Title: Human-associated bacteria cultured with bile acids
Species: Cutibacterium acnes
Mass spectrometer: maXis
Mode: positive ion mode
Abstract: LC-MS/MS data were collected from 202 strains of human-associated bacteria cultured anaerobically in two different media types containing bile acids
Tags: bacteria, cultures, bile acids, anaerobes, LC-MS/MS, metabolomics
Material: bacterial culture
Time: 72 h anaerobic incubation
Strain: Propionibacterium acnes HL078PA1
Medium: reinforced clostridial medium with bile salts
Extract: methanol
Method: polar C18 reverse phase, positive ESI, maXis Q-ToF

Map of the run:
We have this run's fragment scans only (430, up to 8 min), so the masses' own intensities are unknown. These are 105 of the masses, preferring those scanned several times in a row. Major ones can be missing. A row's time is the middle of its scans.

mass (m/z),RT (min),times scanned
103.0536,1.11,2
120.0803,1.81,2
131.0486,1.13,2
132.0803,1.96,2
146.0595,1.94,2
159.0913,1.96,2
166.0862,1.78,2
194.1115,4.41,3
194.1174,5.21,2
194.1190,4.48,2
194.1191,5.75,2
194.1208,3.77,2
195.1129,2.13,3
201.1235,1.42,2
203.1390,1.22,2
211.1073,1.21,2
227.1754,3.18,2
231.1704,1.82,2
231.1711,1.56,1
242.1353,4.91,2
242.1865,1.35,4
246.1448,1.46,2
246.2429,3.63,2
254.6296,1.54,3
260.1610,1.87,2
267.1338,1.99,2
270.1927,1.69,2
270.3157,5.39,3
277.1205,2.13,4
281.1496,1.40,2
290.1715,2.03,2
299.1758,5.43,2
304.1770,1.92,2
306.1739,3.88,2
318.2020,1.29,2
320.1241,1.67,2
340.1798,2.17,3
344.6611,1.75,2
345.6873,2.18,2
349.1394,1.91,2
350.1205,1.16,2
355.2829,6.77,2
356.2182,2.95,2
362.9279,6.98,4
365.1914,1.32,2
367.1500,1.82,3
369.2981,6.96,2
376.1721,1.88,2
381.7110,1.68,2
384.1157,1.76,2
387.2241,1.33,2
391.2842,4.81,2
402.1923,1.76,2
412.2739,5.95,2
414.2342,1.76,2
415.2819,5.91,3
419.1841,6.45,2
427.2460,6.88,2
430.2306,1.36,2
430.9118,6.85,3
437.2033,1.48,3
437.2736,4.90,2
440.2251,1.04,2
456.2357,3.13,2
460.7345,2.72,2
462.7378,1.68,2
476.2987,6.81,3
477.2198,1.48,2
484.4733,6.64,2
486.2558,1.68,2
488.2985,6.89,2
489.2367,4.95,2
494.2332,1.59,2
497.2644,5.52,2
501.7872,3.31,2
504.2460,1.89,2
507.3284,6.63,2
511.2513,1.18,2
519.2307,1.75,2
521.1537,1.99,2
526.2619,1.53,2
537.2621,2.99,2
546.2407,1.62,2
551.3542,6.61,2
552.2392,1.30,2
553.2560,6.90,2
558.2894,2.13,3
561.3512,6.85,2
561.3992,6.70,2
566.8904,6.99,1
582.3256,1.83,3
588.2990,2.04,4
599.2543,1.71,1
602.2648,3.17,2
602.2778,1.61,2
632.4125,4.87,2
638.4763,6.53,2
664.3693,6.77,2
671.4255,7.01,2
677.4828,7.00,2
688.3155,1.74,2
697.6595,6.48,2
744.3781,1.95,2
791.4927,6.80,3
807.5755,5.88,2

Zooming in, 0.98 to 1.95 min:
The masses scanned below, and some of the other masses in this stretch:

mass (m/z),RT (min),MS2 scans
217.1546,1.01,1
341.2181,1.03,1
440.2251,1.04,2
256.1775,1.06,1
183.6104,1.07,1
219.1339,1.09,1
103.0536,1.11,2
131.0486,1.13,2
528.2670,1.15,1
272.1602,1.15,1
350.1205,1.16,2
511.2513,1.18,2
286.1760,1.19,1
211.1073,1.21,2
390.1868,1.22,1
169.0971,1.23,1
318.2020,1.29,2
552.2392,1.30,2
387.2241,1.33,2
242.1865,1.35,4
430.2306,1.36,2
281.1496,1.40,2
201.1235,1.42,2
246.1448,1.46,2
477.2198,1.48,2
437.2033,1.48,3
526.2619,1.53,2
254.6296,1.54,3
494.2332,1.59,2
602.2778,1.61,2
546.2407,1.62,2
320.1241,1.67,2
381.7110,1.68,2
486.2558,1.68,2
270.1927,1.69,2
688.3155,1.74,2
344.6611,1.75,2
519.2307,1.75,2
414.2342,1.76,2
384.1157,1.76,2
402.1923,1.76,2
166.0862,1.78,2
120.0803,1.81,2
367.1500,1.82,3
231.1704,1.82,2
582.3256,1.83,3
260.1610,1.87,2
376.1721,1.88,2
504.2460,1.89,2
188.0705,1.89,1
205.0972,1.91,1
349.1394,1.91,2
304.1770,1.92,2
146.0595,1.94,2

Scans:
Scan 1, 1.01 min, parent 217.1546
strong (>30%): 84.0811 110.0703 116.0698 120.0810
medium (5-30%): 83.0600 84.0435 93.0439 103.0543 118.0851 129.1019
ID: C10H21N2O3+; most likely C10H20N2O3 as [M+H]+. No structure assigned. Class: Carboxylic acids and derivatives.
Peak assignments:
129.1019 C6H13N2O+ loss of C4H8O2
120.0810 C8H10N+
118.0851 C5H12NO2+ loss of C5H9NO
116.0698 C5H10NO2+
103.0543 C8H7+
93.0439 C5H5N2+
84.0811 C5H10N+
84.0435 C4H6NO+
83.0600 C4H7N2+
Structure candidates for C10H20N2O3 [M+H]+, most likely first:
Lys-C4:0, CCCC(=O)NC(CCCCN)C(=O)O, p=0.14
Ornithine-C5:0, CCCCC(=O)NC(CCCN)C(=O)O, p=0.04
not listed, p=0.82

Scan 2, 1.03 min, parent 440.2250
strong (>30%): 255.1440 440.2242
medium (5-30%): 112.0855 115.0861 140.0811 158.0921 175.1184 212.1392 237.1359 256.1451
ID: C18H30N7O6+; most likely C18H29N7O6 as [M+H]+. No structure assigned. Class: Polypeptides.
Peak assignments:
440.2242 precursor
255.1440 C11H19N4O3+
237.1359 C13H19NO3+•
212.1392 C10H18N3O2+
175.1184 C6H15N4O2+
158.0921 C6H12N3O2+
140.0811 C6H10N3O+
115.0861 C5H11N2O+
Structure candidates for C18H29N7O6 [M+H]+, most likely first:
N=C(N)NCCCC(NC(=O)C1CCCN1C(=O)CNC(=O)C1CCC(=O)N1)C(=O)O (in silico), p=0.16
not listed, p=0.84

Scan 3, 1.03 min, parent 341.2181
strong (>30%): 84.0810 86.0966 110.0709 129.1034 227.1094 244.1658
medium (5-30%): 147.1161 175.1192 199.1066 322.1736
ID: C16H29N4O4+; most likely C16H28N4O4 as [M+H]+. No structure assigned. A better scan would help confirm this.
Peak assignments:
244.1658 C11H22N3O3+ loss of C5H7NO
199.1066 C9H15N2O3+
175.1192 C6H15N4O2+
147.1161 C11H15+
110.0709 C5H8N3+
86.0966 C5H12N+
84.0810 C5H10N+
Structure candidates for C16H28N4O4 [M+H]+, most likely first:
prolylprolyllysine, NCCCCC(NC(=O)C1CCCN1C(=O)C1CCCN1)C(=O)O, p=0.18
not listed, p=0.82

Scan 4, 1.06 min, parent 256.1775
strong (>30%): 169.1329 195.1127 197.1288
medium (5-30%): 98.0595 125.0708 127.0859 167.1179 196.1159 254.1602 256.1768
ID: Best ion formula, uncertain: C11H22N5O2+. Class: Carboxylic acids and derivatives.
Peak assignments:
256.1768 precursor
197.1288 C10H17N2O2+ loss of CH5N3
195.1127 C10H15N2O2+ loss of CH7N3
169.1329 C9H17N2O+ loss of C2H5N3O
167.1179 C9H15N2O+ loss of C2H7N3O
127.0859 C6H11N2O+
125.0708 C6H9N2O+
98.0595 C5H8NO+
Structure candidates for C11H21N5O2 [M+H]+, most likely first:
CC(C)C1NC(=O)C(CCCNC(=N)N)NC1=O (in silico), p=0.16
not listed, p=0.84

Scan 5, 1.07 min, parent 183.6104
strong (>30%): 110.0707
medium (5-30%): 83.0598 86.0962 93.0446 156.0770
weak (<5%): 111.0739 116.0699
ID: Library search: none. No confident formula.

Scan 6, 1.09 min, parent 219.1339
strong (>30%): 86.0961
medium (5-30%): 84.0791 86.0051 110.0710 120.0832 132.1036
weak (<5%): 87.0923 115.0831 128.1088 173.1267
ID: C9H19N2O4+; most likely C9H18N2O4 as [M+H]+. No structure assigned. Class: Carboxylic acids and derivatives.
Peak assignments:
87.0923 C4H11N2+
86.0961 C5H12N+

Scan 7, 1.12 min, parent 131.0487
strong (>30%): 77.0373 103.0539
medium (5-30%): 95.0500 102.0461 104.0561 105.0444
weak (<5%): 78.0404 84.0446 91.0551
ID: Composition C9H7O+; not identified further. A better scan would help confirm this.
Peak assignments:
103.0539 C8H7+ loss of CO

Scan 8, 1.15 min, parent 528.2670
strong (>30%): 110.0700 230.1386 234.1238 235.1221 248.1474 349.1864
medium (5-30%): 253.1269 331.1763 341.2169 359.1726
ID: C23H38N5O9+; most likely C23H37N5O9 as [M+H]+. No structure assigned.
Peak assignments:
359.1726 C20H25NO5+•
331.1763 C17H23N4O3+
253.1269 C10H21O7+
235.1221 C16H15N2+
234.1238 C12H16N3O2+
110.0700 C5H8N3+
Structure candidates for C23H37N5O9 [M+H]+, most likely first:
CC(C)CC(NCC(=O)C(O)C(O)C(O)CO)C(=O)NC(Cc1cnc[nH]1)C(=O)N1CCCC1C(=O)O (in silico), p=0.17
CCC(C)C(NCC(=O)C(O)C(O)C(O)CO)C(=O)NC(Cc1cnc[nH]1)C(=O)N1CCCC1C(=O)O (in silico), p=0.03
not listed, p=0.80

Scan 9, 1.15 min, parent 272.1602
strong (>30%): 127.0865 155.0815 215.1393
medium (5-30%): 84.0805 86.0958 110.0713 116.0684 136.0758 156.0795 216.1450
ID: [M+H]+ of C12H21N3O4; a weak lead is Gly-Pro-Val, CC(C)C(NC(=O)C1CCCN1C(=O)CN)C(=O)O or something close to it.
Peak assignments:
215.1393 C10H19N2O3+ loss of C2H3NO
156.0795 C11H10N+
155.0815 C7H11N2O2+
136.0758 C8H10NO+
127.0865 C6H11N2O+
110.0713 C5H8N3+
86.0958 C5H12N+
84.0805 C5H10N+

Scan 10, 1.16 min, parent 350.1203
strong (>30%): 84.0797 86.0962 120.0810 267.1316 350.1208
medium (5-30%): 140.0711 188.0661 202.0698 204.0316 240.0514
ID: Best ion formula, uncertain: C15H21NNaO7+. A better scan would help confirm this.

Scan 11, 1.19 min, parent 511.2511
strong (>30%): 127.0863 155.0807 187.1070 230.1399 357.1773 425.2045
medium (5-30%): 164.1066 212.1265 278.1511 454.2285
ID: [M+H]+ of C22H34N6O8; a weak lead is CC(NC(=O)C1CCCN1C(=O)CNC(=O)C1CC(O)CN1C(=O)C1CCCN1C(=O)CN)C(=O)O or something close to it.
Peak assignments:
454.2285 C20H32N5O7+ loss of C2H3NO
230.1399 C12H16N5+
212.1265 C11H18NO3+
187.1070 C8H15N2O3+
164.1066 C10H14NO+
155.0807 C7H11N2O2+
127.0863 C6H11N2O+

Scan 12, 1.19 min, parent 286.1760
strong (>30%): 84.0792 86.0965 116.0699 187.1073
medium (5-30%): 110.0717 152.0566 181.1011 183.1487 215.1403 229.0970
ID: C13H24N3O4+; most likely C13H23N3O4 as [M+H]+. No structure assigned. Class: Carboxylic acids and derivatives.
Peak assignments:
215.1403 C13H17N3+•
187.1073 C8H15N2O3+ loss of C5H9NO
183.1487 C10H19N2O+
152.0566 C7H8N2O2+•
116.0699 C5H10NO2+
110.0717 C5H8N3+
86.0965 C5H12N+
Structure candidates for C13H23N3O4 [M+H]+, most likely first:
CC(C)CC(N)C(=O)NCC(=O)N1CCCC1C(=O)O, p=0.22
Ile-Gly-Pro, CCC(C)C(N)C(=O)NCC(=O)N1CCCC1C(=O)O, p=0.11
Gly-Leu-Pro, CC(C)CC(NC(=O)CN)C(=O)N1CCCC1C(=O)O, p=0.10
Gly-Ile-Pro, CCC(C)C(NC(=O)CN)C(=O)N1CCCC1C(=O)O, p=0.06
not listed, p=0.51

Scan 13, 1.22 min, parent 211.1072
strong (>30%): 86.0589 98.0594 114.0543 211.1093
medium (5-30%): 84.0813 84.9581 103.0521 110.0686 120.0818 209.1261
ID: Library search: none. Candidate ion formulas, none certain: C10H15N2O3+, score 0.29. Low-mass fragments fit 114.0543 C5H8NO2+, 86.0589 C4H8NO+, 84.0813 C5H10N+. Commonly read as 84.0813 (lysine or pipecolate immonium), though other structures fit.

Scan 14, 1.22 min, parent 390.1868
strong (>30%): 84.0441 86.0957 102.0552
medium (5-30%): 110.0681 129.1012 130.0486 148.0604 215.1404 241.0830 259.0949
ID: C16H28N3O8+; most likely C16H27N3O8 as [M+H]+. No structure assigned.
Peak assignments:
259.0949 C15H15O4+
241.0830 C13H11N3O2+•
215.1404 C13H17N3+•
148.0604 C5H10NO4+
130.0486 C5H8NO3+
129.1012 C6H13N2O+
102.0552 C4H8NO2+
86.0957 C5H12N+
84.0441 C4H6NO+
Structure candidates for C16H27N3O8 [M+H]+, most likely first:
Leu-Glu-Glu, CC(C)CC(N)C(=O)NC(CCC(=O)O)C(=O)NC(CCC(=O)O)C(=O)O, p=0.22
Ile-Glu-Glu, CCC(C)C(N)C(=O)NC(CCC(=O)O)C(=O)NC(CCC(=O)O)C(=O)O, p=0.18
Glu-Ile-Glu, CCC(C)C(NC(=O)C(N)CCC(=O)O)C(=O)NC(CCC(=O)O)C(=O)O, p=0.08
Glu-Leu-Glu, CC(C)CC(NC(=O)C(N)CCC(=O)O)C(=O)NC(CCC(=O)O)C(=O)O, p=0.04
CCCCC(N)C(=O)NC(CCC(=O)O)C(=O)NC(CCC(=O)O)C(=O)O, p=0.04
not listed, p=0.44

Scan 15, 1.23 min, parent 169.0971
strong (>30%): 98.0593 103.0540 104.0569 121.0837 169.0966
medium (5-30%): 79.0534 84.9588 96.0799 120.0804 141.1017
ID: Best ion formula, uncertain: C8H13N2O2+.

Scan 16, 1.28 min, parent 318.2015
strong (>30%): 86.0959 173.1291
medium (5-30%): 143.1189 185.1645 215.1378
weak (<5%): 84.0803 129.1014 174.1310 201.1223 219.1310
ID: C14H28N3O5+; most likely C14H27N3O5 as [M+H]+. No structure assigned.
Peak assignments:
215.1378 C10H19N2O3+
201.1223 C9H17N2O3+
185.1645 C10H21N2O+
129.1014 C6H13N2O+
86.0959 C5H12N+
Structure candidates for C14H27N3O5 [M+H]+, most likely first:
Val-Leu-Ser, CC(C)CC(NC(=O)C(N)C(C)C)C(=O)NC(CO)C(=O)O, p=0.07
Leu-Ser-Val, CC(C)CC(N)C(=O)NC(CO)C(=O)NC(C(=O)O)C(C)C, p=0.04
Ser-Leu-Val, CC(C)CC(NC(=O)C(N)CO)C(=O)NC(C(=O)O)C(C)C, p=0.04
Val-Ile-Ser, CCC(C)C(NC(=O)C(N)C(C)C)C(=O)NC(CO)C(=O)O, p=0.03
not listed, p=0.82

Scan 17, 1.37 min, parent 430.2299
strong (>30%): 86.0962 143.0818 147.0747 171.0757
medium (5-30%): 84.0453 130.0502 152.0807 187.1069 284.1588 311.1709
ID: C18H32N5O7+; most likely C18H31N5O7 as [M+H]+. No structure assigned.
Peak assignments:
311.1709 C14H23N4O4+
284.1588 C13H22N3O4+
187.1069 C8H15N2O3+
171.0757 C7H11N2O3+
152.0807 C7H10N3O+
143.0818 C6H11N2O2+
130.0502 C5H8NO3+
86.0962 C5H12N+

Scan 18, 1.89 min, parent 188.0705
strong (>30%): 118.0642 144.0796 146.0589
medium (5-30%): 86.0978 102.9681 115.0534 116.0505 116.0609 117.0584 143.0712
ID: Composition C11H10NO2+; not identified further.
Peak assignments:
146.0589 C9H8NO+ loss of C2H2O
144.0796 C10H10N+ loss of CO2
118.0642 C8H8N+ loss of C3H2O2
116.0609 C9H8+•
115.0534 C9H7+ loss of C2H3NO2

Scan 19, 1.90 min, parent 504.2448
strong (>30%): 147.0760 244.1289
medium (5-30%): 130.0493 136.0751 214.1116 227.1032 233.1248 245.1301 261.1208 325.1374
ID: C24H34N5O7+; most likely C24H33N5O7 as [M+H]+. No structure assigned. Class: Polypeptides.
Peak assignments:
325.1374 C15H21N2O6+
244.1289 C10H18N3O4+
227.1032 C10H15N2O4+
147.0760 C5H11N2O3+
136.0751 C8H10NO+
130.0493 C5H8NO3+
Structure candidates for C24H33N5O7 [M+H]+, most likely first:
NC(=O)CCC(NC(=O)C1CCCN1C(=O)C(Cc1ccc(O)cc1)NC(=O)C1CCCN1)C(=O)O (in silico), p=0.21
not listed, p=0.79

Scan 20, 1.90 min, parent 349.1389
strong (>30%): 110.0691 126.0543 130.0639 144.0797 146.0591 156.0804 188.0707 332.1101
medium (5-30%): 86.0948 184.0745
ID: Composition C17H21N2O6+; not identified further.
Peak assignments:
332.1101 C17H18NO6+ loss of NH3
188.0707 C11H10NO2+
156.0804 C11H10N+
146.0591 C9H8NO+
144.0797 C10H10N+
130.0639 C9H8N+
126.0543 C6H8NO2+

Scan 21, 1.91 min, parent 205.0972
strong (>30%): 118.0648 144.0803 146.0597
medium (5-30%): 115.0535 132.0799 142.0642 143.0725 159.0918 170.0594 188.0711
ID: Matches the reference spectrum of Tryptophan. Formula C11H12N2O2, ion [M+H]+, structure c1[nH]c2ccccc2c1CC(N)C(=O)O. A positional isomer or stereoisomer could give the same spectrum. Belongs to Organoheterocyclic compounds > Indoles and derivatives.
Peak assignments:
188.0711 C11H10NO2+ loss of NH3
170.0594 C11H8NO+ loss of H2O + NH3
159.0918 C10H11N2+ tryptophan immonium
146.0597 C9H8NO+ loss of C2H5NO
144.0803 C10H10N+ loss of CH3NO2
143.0725 C10H9N+•
142.0642 C10H8N+ loss of CH5NO2
132.0799 C9H10N+ (*Cc1c[nH]c2ccccc12)
118.0648 C8H8N+ (*c1c[nH]c2ccccc12)
115.0535 C9H7+ loss of C2H6N2O2

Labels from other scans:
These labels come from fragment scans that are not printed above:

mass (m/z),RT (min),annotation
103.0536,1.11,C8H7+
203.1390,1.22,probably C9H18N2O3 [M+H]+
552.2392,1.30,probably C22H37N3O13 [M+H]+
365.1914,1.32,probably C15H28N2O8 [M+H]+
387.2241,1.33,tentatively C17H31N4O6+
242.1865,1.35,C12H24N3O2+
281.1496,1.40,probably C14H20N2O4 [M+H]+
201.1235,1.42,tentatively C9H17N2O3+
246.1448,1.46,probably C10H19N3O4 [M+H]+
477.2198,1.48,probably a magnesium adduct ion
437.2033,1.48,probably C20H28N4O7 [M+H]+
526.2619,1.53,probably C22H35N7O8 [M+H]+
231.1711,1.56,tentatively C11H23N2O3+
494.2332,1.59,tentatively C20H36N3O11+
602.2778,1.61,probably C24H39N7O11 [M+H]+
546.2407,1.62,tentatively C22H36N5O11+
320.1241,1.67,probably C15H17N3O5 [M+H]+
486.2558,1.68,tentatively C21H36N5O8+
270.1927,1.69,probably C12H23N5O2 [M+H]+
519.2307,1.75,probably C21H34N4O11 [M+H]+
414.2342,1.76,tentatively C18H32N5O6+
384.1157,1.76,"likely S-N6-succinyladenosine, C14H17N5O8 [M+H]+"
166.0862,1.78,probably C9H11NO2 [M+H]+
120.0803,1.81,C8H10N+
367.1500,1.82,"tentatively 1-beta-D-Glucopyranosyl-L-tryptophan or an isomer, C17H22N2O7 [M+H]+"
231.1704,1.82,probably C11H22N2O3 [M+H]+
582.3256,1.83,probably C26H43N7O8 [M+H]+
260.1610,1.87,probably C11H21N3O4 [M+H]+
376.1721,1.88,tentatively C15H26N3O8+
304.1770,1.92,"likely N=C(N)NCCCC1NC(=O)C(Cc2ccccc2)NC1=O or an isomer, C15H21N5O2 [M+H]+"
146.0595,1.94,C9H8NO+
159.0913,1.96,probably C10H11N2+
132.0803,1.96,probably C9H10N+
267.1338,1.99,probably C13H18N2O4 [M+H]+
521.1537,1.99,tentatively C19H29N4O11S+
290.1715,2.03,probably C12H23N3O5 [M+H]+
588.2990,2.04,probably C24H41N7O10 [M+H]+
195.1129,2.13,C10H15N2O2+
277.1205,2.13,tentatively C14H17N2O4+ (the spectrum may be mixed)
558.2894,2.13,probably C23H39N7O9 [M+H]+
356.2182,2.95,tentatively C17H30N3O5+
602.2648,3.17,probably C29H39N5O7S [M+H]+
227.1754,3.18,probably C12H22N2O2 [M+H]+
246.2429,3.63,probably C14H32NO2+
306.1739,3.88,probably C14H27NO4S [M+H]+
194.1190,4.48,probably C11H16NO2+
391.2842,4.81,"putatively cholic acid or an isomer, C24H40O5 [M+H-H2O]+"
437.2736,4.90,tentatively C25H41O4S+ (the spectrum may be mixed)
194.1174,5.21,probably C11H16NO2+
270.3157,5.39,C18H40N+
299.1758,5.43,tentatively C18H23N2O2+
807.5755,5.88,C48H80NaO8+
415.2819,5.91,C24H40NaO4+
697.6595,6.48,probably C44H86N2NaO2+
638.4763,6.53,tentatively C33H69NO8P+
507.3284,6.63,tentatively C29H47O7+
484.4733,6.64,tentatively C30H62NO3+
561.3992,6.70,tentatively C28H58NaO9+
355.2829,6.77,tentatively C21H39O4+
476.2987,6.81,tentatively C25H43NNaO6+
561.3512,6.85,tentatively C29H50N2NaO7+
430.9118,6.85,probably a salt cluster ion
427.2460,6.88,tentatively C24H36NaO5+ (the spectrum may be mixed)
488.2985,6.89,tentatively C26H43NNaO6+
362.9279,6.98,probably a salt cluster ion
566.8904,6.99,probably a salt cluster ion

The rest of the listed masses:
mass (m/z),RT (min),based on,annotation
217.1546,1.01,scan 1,probably C10H20N2O3 [M+H]+
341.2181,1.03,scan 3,probably C16H28N4O4 [M+H]+
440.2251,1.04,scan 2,probably C18H29N7O6 [M+H]+
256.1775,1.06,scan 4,tentatively C11H22N5O2+
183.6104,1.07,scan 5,unknown
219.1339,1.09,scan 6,probably C9H18N2O4 [M+H]+
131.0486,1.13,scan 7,probably C9H7O+
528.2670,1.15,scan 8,probably C23H37N5O9 [M+H]+
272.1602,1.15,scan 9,"tentatively Gly-Pro-Val or an isomer, C12H21N3O4 [M+H]+"
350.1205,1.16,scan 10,tentatively C15H21NNaO7+
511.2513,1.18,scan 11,"tentatively CC(NC(=O)C1CCCN1C(=O)CNC(=O)C1CC(O)CN1C(=O)C1CCCN1C(=O)CN)C(=O)O or an isomer, C22H34N6O8 [M+H]+"
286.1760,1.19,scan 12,probably C13H23N3O4 [M+H]+
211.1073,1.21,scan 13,unknown
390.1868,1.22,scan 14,probably C16H27N3O8 [M+H]+
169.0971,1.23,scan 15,tentatively C8H13N2O2+
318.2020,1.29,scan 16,probably C14H27N3O5 [M+H]+
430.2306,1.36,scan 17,probably C18H31N5O7 [M+H]+
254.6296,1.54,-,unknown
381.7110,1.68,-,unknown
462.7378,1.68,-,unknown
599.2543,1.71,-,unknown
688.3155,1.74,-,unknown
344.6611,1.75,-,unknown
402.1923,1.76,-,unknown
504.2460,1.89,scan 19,probably C24H33N5O7 [M+H]+
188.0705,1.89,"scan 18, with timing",probably [M+H-NH3]+ of the molecule that gives 205.0972 (putatively Tryptophan)
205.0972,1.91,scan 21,"putatively Tryptophan, C11H12N2O2 [M+H]+"
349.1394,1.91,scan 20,C17H21N2O6+
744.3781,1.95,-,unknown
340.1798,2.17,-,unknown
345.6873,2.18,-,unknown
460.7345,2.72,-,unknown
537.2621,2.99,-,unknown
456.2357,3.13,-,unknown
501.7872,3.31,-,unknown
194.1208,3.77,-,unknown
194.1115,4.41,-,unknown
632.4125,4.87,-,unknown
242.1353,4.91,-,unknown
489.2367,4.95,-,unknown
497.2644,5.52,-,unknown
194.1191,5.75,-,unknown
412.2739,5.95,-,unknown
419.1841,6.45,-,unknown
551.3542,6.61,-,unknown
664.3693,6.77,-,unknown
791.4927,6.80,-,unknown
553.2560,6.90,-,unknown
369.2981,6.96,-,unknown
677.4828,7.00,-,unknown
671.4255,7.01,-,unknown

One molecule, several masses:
- At 1.91 min, 2 masses probably come from one molecule, putatively Tryptophan (C11H12N2O2): 205.0972 [M+H]+ and 188.0705 [M+H-NH3]+.